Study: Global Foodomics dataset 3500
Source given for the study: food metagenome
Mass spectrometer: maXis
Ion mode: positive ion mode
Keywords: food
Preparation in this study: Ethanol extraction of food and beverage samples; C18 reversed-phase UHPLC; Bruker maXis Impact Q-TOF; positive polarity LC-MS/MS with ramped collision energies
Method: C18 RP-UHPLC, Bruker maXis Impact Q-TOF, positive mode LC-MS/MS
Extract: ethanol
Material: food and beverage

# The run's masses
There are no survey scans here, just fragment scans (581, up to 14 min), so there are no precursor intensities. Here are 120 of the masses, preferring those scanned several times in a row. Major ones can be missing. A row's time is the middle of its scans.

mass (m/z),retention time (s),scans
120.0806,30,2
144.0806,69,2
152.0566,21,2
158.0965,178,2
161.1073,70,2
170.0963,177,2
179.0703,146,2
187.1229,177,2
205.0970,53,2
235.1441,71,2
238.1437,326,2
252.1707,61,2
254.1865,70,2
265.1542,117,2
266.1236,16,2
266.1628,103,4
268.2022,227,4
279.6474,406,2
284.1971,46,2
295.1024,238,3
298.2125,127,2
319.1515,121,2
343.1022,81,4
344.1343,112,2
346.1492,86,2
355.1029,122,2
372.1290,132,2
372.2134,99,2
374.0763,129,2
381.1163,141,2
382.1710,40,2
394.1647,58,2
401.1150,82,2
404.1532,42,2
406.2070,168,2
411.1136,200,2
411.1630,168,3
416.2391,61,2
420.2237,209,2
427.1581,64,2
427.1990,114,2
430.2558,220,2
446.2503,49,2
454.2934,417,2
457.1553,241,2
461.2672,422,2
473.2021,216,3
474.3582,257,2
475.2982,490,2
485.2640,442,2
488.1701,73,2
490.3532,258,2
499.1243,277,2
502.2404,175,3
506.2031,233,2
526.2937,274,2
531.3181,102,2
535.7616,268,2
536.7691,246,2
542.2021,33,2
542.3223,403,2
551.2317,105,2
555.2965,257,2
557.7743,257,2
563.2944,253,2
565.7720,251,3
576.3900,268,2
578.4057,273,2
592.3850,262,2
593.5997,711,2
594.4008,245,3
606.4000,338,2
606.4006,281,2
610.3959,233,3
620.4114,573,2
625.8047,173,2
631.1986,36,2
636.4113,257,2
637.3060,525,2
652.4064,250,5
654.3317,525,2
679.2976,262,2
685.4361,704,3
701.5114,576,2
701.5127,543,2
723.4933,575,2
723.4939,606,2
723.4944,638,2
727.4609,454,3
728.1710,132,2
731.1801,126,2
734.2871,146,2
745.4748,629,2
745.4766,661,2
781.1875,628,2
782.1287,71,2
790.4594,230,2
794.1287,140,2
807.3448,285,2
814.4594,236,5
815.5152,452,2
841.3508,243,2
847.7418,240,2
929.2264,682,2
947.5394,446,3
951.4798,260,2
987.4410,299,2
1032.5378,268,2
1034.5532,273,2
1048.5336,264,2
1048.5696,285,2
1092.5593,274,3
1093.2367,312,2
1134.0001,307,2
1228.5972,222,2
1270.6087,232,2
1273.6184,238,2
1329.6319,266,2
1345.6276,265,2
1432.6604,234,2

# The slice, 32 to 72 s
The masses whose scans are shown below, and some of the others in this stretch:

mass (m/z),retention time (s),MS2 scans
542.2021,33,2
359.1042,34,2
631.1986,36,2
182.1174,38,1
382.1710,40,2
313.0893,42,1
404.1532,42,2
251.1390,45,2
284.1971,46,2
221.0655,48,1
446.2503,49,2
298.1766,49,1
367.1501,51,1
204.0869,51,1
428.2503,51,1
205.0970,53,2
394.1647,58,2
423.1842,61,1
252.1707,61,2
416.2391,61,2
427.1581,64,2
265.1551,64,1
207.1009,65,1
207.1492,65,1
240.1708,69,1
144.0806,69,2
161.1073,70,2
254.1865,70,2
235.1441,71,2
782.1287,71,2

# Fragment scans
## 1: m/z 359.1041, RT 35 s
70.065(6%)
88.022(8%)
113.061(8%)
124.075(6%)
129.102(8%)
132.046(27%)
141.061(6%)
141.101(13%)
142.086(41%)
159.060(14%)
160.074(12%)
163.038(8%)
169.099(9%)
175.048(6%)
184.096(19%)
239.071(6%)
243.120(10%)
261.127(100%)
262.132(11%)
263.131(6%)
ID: Likely Phosphopantetheine, CC(C)(COP(=O)(O)O)C(O)C(=O)NCCC(=O)NCCS (C11H23N2O7PS, [M+H]+).
Peak formulas, by exact mass: 70.065 C4H8N+; 88.022 C3H6NS+; 124.075 C7H10NO+; 129.102 C6H13N2O+; 142.086 C7H12NO2+; 169.099 C6H18O3P+; 175.048 C2H12N2O5P+; 184.096 C9H14NO3+; 261.127 C11H21N2O3S+ from *CC(C)(C)C(O)C(=O)NCCC(=O)NCCS
Structure candidates for C11H23N2O7PS [M+H]+, most likely first: Phosphopantetheine, CC(C)(COP(=O)(O)O)C(O)C(=O)NCCC(=O)NCCS (79%); none of these (21%)

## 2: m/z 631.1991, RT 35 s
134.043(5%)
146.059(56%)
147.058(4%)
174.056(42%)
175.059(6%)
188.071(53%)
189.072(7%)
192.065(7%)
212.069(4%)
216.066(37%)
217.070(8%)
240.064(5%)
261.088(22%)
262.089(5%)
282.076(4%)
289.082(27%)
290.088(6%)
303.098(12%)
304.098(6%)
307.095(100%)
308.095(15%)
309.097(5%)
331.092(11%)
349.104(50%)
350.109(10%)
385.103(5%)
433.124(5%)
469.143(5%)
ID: Likely formula C26H34N2O16 ([M+H]+, ion C26H35N2O16+).
Peak formulas, by exact mass: 146.059 C9H8NO+; 174.056 C10H8NO2+; 188.071 C11H10NO2+; 192.065 C10H10NO3+; 261.088 C13H13N2O4+; 289.082 C14H13N2O5+; 290.088 C11H16NO8+; 303.098 C15H15N2O5+; 304.098 C19H14NO3+; 331.092 C16H15N2O6+; 349.104 C16H17N2O7+; 433.124 C20H21N2O9+
Structure candidates for C26H34N2O16 [M+H]+, most likely first: O=C(O)CC(NC(=O)CC1C(=O)N(C2OC(CO)C(OC3OC(CO)C(O)C(O)C3O)C(O)C2O)c2ccccc21)C(=O)O (10%); O=C(O)CC(NC(=O)Cc1cn(C2OC(CO)C(O)C(O)C2OC2OC(CO)C(O)C(O)C2O)c2cccc(O)c12)C(=O)O (in silico) (3%); none of these (87%)

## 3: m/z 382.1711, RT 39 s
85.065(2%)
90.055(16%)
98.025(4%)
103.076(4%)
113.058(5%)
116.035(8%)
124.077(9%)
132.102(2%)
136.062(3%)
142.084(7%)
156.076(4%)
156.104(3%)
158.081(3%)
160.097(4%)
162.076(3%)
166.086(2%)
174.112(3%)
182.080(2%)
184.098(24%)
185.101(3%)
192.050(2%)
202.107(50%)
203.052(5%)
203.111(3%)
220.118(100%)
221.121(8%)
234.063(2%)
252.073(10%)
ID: [M+H]+ of C15H27NO10; a weak lead is CC(C)(COC1OC(CO)C(O)C(O)C1O)C(O)C(=O)NCCC(=O)O or something close to it.
Peak formulas, by exact mass: 90.055 C3H8NO2+; 116.035 C4H6NO3+; 184.098 C9H14NO3+; 202.107 C9H16NO4+; 220.118 C9H18NO5+
Structure candidates for C15H27NO10 [M+H]+, most likely first: CC(C)(COC1OC(CO)C(O)C(O)C1O)C(O)C(=O)NCCC(=O)O (24%); none of these (76%)

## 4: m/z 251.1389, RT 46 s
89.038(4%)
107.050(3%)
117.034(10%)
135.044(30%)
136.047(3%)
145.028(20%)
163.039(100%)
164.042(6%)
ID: Likely Caffeoyl putrescin, NCCCCNC(=O)C=Cc1ccc(O)c(O)c1 (C13H18N2O3, [M+H]+). Class: Cinnamic acids and derivatives.
Peak formulas, by exact mass: 117.034 C8H5O+; 135.044 C8H7O2+ from *C=Cc1ccc(O)c(O)c1; 163.039 C9H7O3+ caffeoyl acylium
Structure candidates for C13H18N2O3 [M+H]+, most likely first: Caffeoyl putrescin, NCCCCNC(=O)C=Cc1ccc(O)c(O)c1 (88%); none of these (12%)

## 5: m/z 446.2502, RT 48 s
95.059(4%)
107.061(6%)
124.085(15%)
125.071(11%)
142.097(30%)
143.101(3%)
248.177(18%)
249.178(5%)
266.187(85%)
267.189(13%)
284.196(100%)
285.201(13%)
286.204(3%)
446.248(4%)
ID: Likely formula C20H35N3O8 ([M+H]+, ion C20H36N3O8+).
Peak formulas, by exact mass: 107.061 C6H7N2+; 125.071 C6H9N2O+; 142.097 C6H12N3O+; 248.177 C16H24O2+•; 266.187 C14H24N3O2+; 284.196 C14H26N3O3+; 446.248 precursor

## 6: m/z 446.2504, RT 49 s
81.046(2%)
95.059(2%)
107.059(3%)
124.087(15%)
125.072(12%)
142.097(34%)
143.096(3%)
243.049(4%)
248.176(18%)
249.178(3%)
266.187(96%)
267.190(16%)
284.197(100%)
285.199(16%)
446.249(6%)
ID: Likely formula C20H35N3O8 ([M+H]+, ion C20H36N3O8+).
Peak formulas, by exact mass: 124.087 C6H10N3+; 125.072 C6H9N2O+; 142.097 C6H12N3O+; 248.176 C14H22N3O+; 266.187 C14H24N3O2+; 284.197 C14H26N3O3+; 446.249 precursor

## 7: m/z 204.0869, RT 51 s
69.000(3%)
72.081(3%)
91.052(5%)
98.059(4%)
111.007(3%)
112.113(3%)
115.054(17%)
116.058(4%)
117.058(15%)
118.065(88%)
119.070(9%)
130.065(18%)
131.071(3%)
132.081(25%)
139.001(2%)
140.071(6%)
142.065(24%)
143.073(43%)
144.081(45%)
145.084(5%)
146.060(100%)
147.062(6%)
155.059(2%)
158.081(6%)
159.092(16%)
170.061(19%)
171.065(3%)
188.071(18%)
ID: Ion formula probably C8H14NO5+. The call may need more than this one scan. Much of the strong signal is not assigned to this ion.

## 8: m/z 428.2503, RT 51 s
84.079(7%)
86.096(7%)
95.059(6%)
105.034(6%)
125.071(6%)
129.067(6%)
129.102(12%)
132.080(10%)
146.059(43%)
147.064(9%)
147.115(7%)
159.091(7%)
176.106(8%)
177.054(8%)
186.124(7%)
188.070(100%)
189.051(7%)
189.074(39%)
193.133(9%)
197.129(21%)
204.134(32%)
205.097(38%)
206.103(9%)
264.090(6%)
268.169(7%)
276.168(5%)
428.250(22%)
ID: [M+H]+ of C19H33N5O6; a weak lead is CC(C)CC(NC(=O)C1CCCN1)C(=O)NC(CCC(N)=O)C(=O)NC(C)C(=O)O or something close to it. A better scan would help confirm this.
Peak formulas, by exact mass: 86.096 C5H12N+; 125.071 C6H9N2O+; 129.102 C6H13N2O+; 132.080 C9H10N+; 146.059 C9H8NO+; 159.091 C10H11N2+; 176.106 C11H14NO+; 177.054 C10H9O3+; 186.124 C8H16N3O2+; 188.070 C11H10NO2+; 189.051 C6H9N2O5+; 193.133 C11H17N2O+; 197.129 C10H17N2O2+; 204.134 C8H18N3O3+; 205.097 C11H13N2O2+; 428.250 precursor
Structure candidates for C19H33N5O6 [M+H]+, most likely first: CC(C)CC(NC(=O)C1CCCN1)C(=O)NC(CCC(N)=O)C(=O)NC(C)C(=O)O (26%); CCC(C)C(NC(=O)C1CCCN1)C(=O)NC(CCC(N)=O)C(=O)NC(C)C(=O)O (21%); none of these (53%)

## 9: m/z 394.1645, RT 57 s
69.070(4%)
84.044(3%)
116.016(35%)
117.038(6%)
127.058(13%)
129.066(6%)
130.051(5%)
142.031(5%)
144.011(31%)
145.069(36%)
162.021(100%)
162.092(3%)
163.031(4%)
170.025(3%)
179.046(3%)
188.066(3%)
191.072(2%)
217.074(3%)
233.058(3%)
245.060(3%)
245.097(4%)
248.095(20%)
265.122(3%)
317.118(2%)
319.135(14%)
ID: Likely formula C15H27N3O7S ([M+H]+, ion C15H28N3O7S+). Class: Carboxylic acids and derivatives.
Peak formulas, by exact mass: 116.016 C4H6NOS+; 117.038 C5H9OS+; 127.058 C7H11S+; 129.066 C5H9N2O2+; 130.051 C5H8NO3+; 142.031 C6H8NOS+; 144.011 C5H6NO2S+; 145.069 C7H13OS+; 162.021 C5H8NO3S+; 248.095 C10H18NO4S+
Structure candidates for C15H27N3O7S [M+H]+, most likely first: NC(CCC(=O)NC(CSCCCCCO)C(=O)NCC(=O)O)C(=O)O (9%); CC(C)(CCO)SCC(NC(=O)CCC(N)C(=O)O)C(=O)NCC(=O)O (9%); CCCC(O)CSCC(NC(=O)CCC(N)C(=O)O)C(=O)NCC(=O)O (5%); none of these (77%)

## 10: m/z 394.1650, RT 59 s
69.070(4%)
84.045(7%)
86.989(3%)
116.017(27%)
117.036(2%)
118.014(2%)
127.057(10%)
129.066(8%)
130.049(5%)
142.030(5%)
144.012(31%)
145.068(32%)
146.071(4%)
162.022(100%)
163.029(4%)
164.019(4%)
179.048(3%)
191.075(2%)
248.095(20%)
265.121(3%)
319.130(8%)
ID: Likely formula C15H27N3O7S ([M+H]+, ion C15H28N3O7S+). Class: Carboxylic acids and derivatives.
Peak formulas, by exact mass: 84.045 C4H6NO+; 116.017 C4H6NOS+; 127.057 C7H11S+; 129.066 C5H9N2O2+; 130.049 C5H8NO3+; 144.012 C5H6NO2S+; 145.068 C7H13OS+; 162.022 C5H8NO3S+; 248.095 C10H18NO4S+
Structure candidates for C15H27N3O7S [M+H]+, most likely first: NC(CCC(=O)NC(CSCCCCCO)C(=O)NCC(=O)O)C(=O)O (9%); CC(C)(CCO)SCC(NC(=O)CCC(N)C(=O)O)C(=O)NCC(=O)O (9%); CCCC(O)CSCC(NC(=O)CCC(N)C(=O)O)C(=O)NCC(=O)O (5%); none of these (77%)

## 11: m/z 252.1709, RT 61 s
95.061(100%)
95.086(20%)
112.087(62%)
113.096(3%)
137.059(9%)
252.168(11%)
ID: Ion formula probably C13H22N3O2+. This ion alone may not settle the call.
Peak formulas, by exact mass: 95.061 C5H7N2+; 95.086 C7H11+; 112.087 C5H10N3+; 137.059 C8H9O2+; 252.168 precursor

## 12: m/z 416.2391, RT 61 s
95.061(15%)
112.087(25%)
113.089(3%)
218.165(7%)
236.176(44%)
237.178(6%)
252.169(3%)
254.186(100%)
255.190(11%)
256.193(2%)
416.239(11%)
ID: Likely formula C19H33N3O7 ([M+H]+, ion C19H34N3O7+).
Peak formulas, by exact mass: 95.061 C5H7N2+; 112.087 C5H10N3+; 218.165 C13H20N3+; 236.176 C13H22N3O+; 254.186 C13H24N3O2+; 416.239 precursor

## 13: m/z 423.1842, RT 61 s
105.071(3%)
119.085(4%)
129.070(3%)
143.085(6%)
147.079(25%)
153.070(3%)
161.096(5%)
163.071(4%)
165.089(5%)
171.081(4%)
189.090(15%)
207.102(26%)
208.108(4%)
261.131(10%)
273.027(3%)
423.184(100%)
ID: Likely formula C16H32O11 ([M+Na]+, ion C16H32NaO11+). A better scan would help confirm this.
Peak formulas, by exact mass: 105.071 C8H9+; 119.085 C9H11+; 129.070 C10H9+; 143.085 C11H11+; 147.079 C10H11O+; 153.070 C12H9+; 161.096 C11H13O+; 165.089 C8H14NaO2+; 171.081 C12H11O+; 189.090 C12H13O2+; 207.102 C12H15O3+; 261.131 C10H22NaO6+; 423.184 precursor

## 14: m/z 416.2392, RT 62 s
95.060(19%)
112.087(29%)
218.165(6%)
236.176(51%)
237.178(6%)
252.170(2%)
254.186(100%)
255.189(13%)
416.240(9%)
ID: Likely formula C19H33N3O7 ([M+H]+, ion C19H34N3O7+).
Peak formulas, by exact mass: 95.060 C5H7N2+; 112.087 C5H10N3+; 218.165 C13H20N3+; 236.176 C13H22N3O+; 254.186 C13H24N3O2+; 416.240 precursor

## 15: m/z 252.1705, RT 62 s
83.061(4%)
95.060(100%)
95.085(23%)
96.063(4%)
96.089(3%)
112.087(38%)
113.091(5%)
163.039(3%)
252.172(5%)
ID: Low-mass fragments fit 95.060 C5H7N2+. Formula candidates: C13H22N3O2+, score 0.46.

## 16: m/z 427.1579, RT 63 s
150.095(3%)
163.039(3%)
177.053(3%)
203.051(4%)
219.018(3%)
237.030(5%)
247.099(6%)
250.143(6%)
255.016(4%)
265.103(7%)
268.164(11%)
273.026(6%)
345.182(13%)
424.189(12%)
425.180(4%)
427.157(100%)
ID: Ion formula probably C16H23N6O8+. The call may need more than this one scan.
Peak formulas, by exact mass: 163.039 C9H7O3+; 177.053 C8H7N3O2+•; 203.051 C3H11N2O8+; 265.103 C9H17N2O7+; 268.164 C11H20N6O2+•; 273.026 C13H7NO6+•; 427.157 precursor
Structure candidates for C16H22N6O8 [M+H]+, most likely first: CC(O)C(NC(=O)N(C)c1ncnc2c1ncn2C1OC(CO)C(O)C1O)C(=O)O (27%); none of these (73%)

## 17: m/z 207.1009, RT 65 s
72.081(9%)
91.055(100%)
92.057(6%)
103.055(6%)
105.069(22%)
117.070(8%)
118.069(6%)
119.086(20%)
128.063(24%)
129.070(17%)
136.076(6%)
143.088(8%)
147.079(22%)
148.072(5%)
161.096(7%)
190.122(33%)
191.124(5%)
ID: Ion formula probably C12H15O3+. The call may need more than this one scan.
Peak formulas, by exact mass: 91.055 C7H7+; 103.055 C8H7+; 105.069 C8H9+; 117.070 C9H9+ loss of C3H6O3; 119.086 C9H11+ loss of C3H4O3; 129.070 C10H9+ loss of C2H6O3; 147.079 C10H11O+ loss of C2H4O2; 161.096 C11H13O+ loss of CH2O2

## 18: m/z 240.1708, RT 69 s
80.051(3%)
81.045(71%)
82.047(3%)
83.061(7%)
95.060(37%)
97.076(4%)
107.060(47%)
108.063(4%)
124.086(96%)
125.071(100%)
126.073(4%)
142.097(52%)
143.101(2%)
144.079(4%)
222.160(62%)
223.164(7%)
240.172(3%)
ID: Likely CCCCCC(=O)NC(CO)Cc1cnc[nH]1 (C12H21N3O2, [M+H]+). Class: Fatty Acyls.
Peak formulas, by exact mass: 81.045 C4H5N2+ from *Cc1cnc[nH]1; 83.061 C4H7N2+ from *Cc1cnc[nH]1; 95.060 C5H7N2+; 107.060 C6H7N2+; 124.086 C6H10N3+; 125.071 C6H9N2O+ from *C(CO)Cc1cnc[nH]1; 142.097 C6H12N3O+ from *NC(CO)Cc1cnc[nH]1; 222.160 C12H20N3O+ loss of H2O; 240.172 precursor
Structure candidates for C12H21N3O2 [M+H]+, most likely first: CCCCCC(=O)NC(CO)Cc1cnc[nH]1 (73%); none of these (27%)

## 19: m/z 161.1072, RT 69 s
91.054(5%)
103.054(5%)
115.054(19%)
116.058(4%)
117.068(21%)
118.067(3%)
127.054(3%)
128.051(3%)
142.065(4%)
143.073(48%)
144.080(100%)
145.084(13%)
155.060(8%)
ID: Likely Tryptamine, NCCc1c[nH]c2ccccc12 (C10H12N2, [M+H]+).
Peak formulas, by exact mass: 91.054 C7H7+ loss of C3H6N2; 103.054 C8H7+ loss of C2H6N2; 115.054 C9H7+ loss of CH6N2; 143.073 C10H9N+•; 144.080 C10H10N+ loss of NH3
Structure candidates for C10H12N2 [M+H]+, most likely first: Tryptamine, NCCc1c[nH]c2ccccc12 (83%); none of these (17%)

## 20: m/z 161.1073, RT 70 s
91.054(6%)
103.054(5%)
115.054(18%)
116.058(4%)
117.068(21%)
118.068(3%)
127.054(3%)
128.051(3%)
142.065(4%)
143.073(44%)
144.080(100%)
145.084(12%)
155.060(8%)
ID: Likely Tryptamine, NCCc1c[nH]c2ccccc12 (C10H12N2, [M+H]+).
Peak formulas, by exact mass: 91.054 C7H7+ loss of C3H6N2; 103.054 C8H7+ loss of C2H6N2; 115.054 C9H7+ loss of CH6N2; 143.073 C10H9N+•; 144.080 C10H10N+ loss of NH3
Structure candidates for C10H12N2 [M+H]+, most likely first: Tryptamine, NCCc1c[nH]c2ccccc12 (83%); none of these (17%)

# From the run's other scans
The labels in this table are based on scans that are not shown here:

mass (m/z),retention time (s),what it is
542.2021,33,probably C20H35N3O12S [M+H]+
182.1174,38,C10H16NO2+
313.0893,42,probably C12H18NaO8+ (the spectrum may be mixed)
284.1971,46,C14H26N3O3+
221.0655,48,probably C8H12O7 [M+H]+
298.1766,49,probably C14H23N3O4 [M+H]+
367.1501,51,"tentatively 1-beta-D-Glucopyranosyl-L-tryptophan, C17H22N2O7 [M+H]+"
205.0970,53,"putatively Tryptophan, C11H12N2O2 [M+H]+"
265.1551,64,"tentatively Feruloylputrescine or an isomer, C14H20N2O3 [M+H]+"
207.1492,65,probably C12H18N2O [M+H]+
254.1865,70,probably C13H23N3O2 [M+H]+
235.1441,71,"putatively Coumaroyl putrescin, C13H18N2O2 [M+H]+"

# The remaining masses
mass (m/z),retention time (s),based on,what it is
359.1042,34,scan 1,"likely Phosphopantetheine, C11H23N2O7PS [M+H]+"
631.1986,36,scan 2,probably C26H34N2O16 [M+H]+
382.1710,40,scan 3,"tentatively CC(C)(COC1OC(CO)C(O)C(O)C1O)C(O)C(=O)NCCC(=O)O or an isomer, C15H27NO10 [M+H]+"
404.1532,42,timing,probably [M+Na]+ of the molecule that gives 382.1710 (C15H27NO10)
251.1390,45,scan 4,"likely Caffeoyl putrescin, C13H18N2O3 [M+H]+"
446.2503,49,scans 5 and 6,probably C20H35N3O8 [M+H]+
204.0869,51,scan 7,tentatively C8H14NO5+ (the spectrum may be mixed)
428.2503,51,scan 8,"tentatively CC(C)CC(NC(=O)C1CCCN1)C(=O)NC(CCC(N)=O)C(=O)NC(C)C(=O)O or an isomer, C19H33N5O6 [M+H]+"
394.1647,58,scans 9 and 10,probably C15H27N3O7S [M+H]+
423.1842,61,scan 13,probably C16H32O11 [M+Na]+
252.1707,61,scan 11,tentatively C13H22N3O2+
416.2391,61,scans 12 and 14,probably C19H33N3O7 [M+H]+
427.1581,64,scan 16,tentatively C16H23N6O8+
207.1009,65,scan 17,tentatively C12H15O3+
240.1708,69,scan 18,"likely CCCCCC(=O)NC(CO)Cc1cnc[nH]1, C12H21N3O2 [M+H]+"
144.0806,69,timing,probably [M+H-NH3]+ of the molecule that gives 161.1073 (likely Tryptamine)
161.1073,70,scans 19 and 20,"likely Tryptamine, C10H12N2 [M+H]+"
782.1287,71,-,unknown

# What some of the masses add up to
- At 40 s, 2 masses probably come from one molecule, tentatively CC(C)(COC1OC(CO)C(O)C(O)C1O)C(O)C(=O)NCCC(=O)O or an isomer (C15H27NO10): 382.1710 [M+H]+ and 404.1532 [M+Na]+.
- At 70 s, 2 masses probably come from one molecule, likely Tryptamine (C10H12N2): 161.1073 [M+H]+ and 144.0806 [M+H-NH3]+.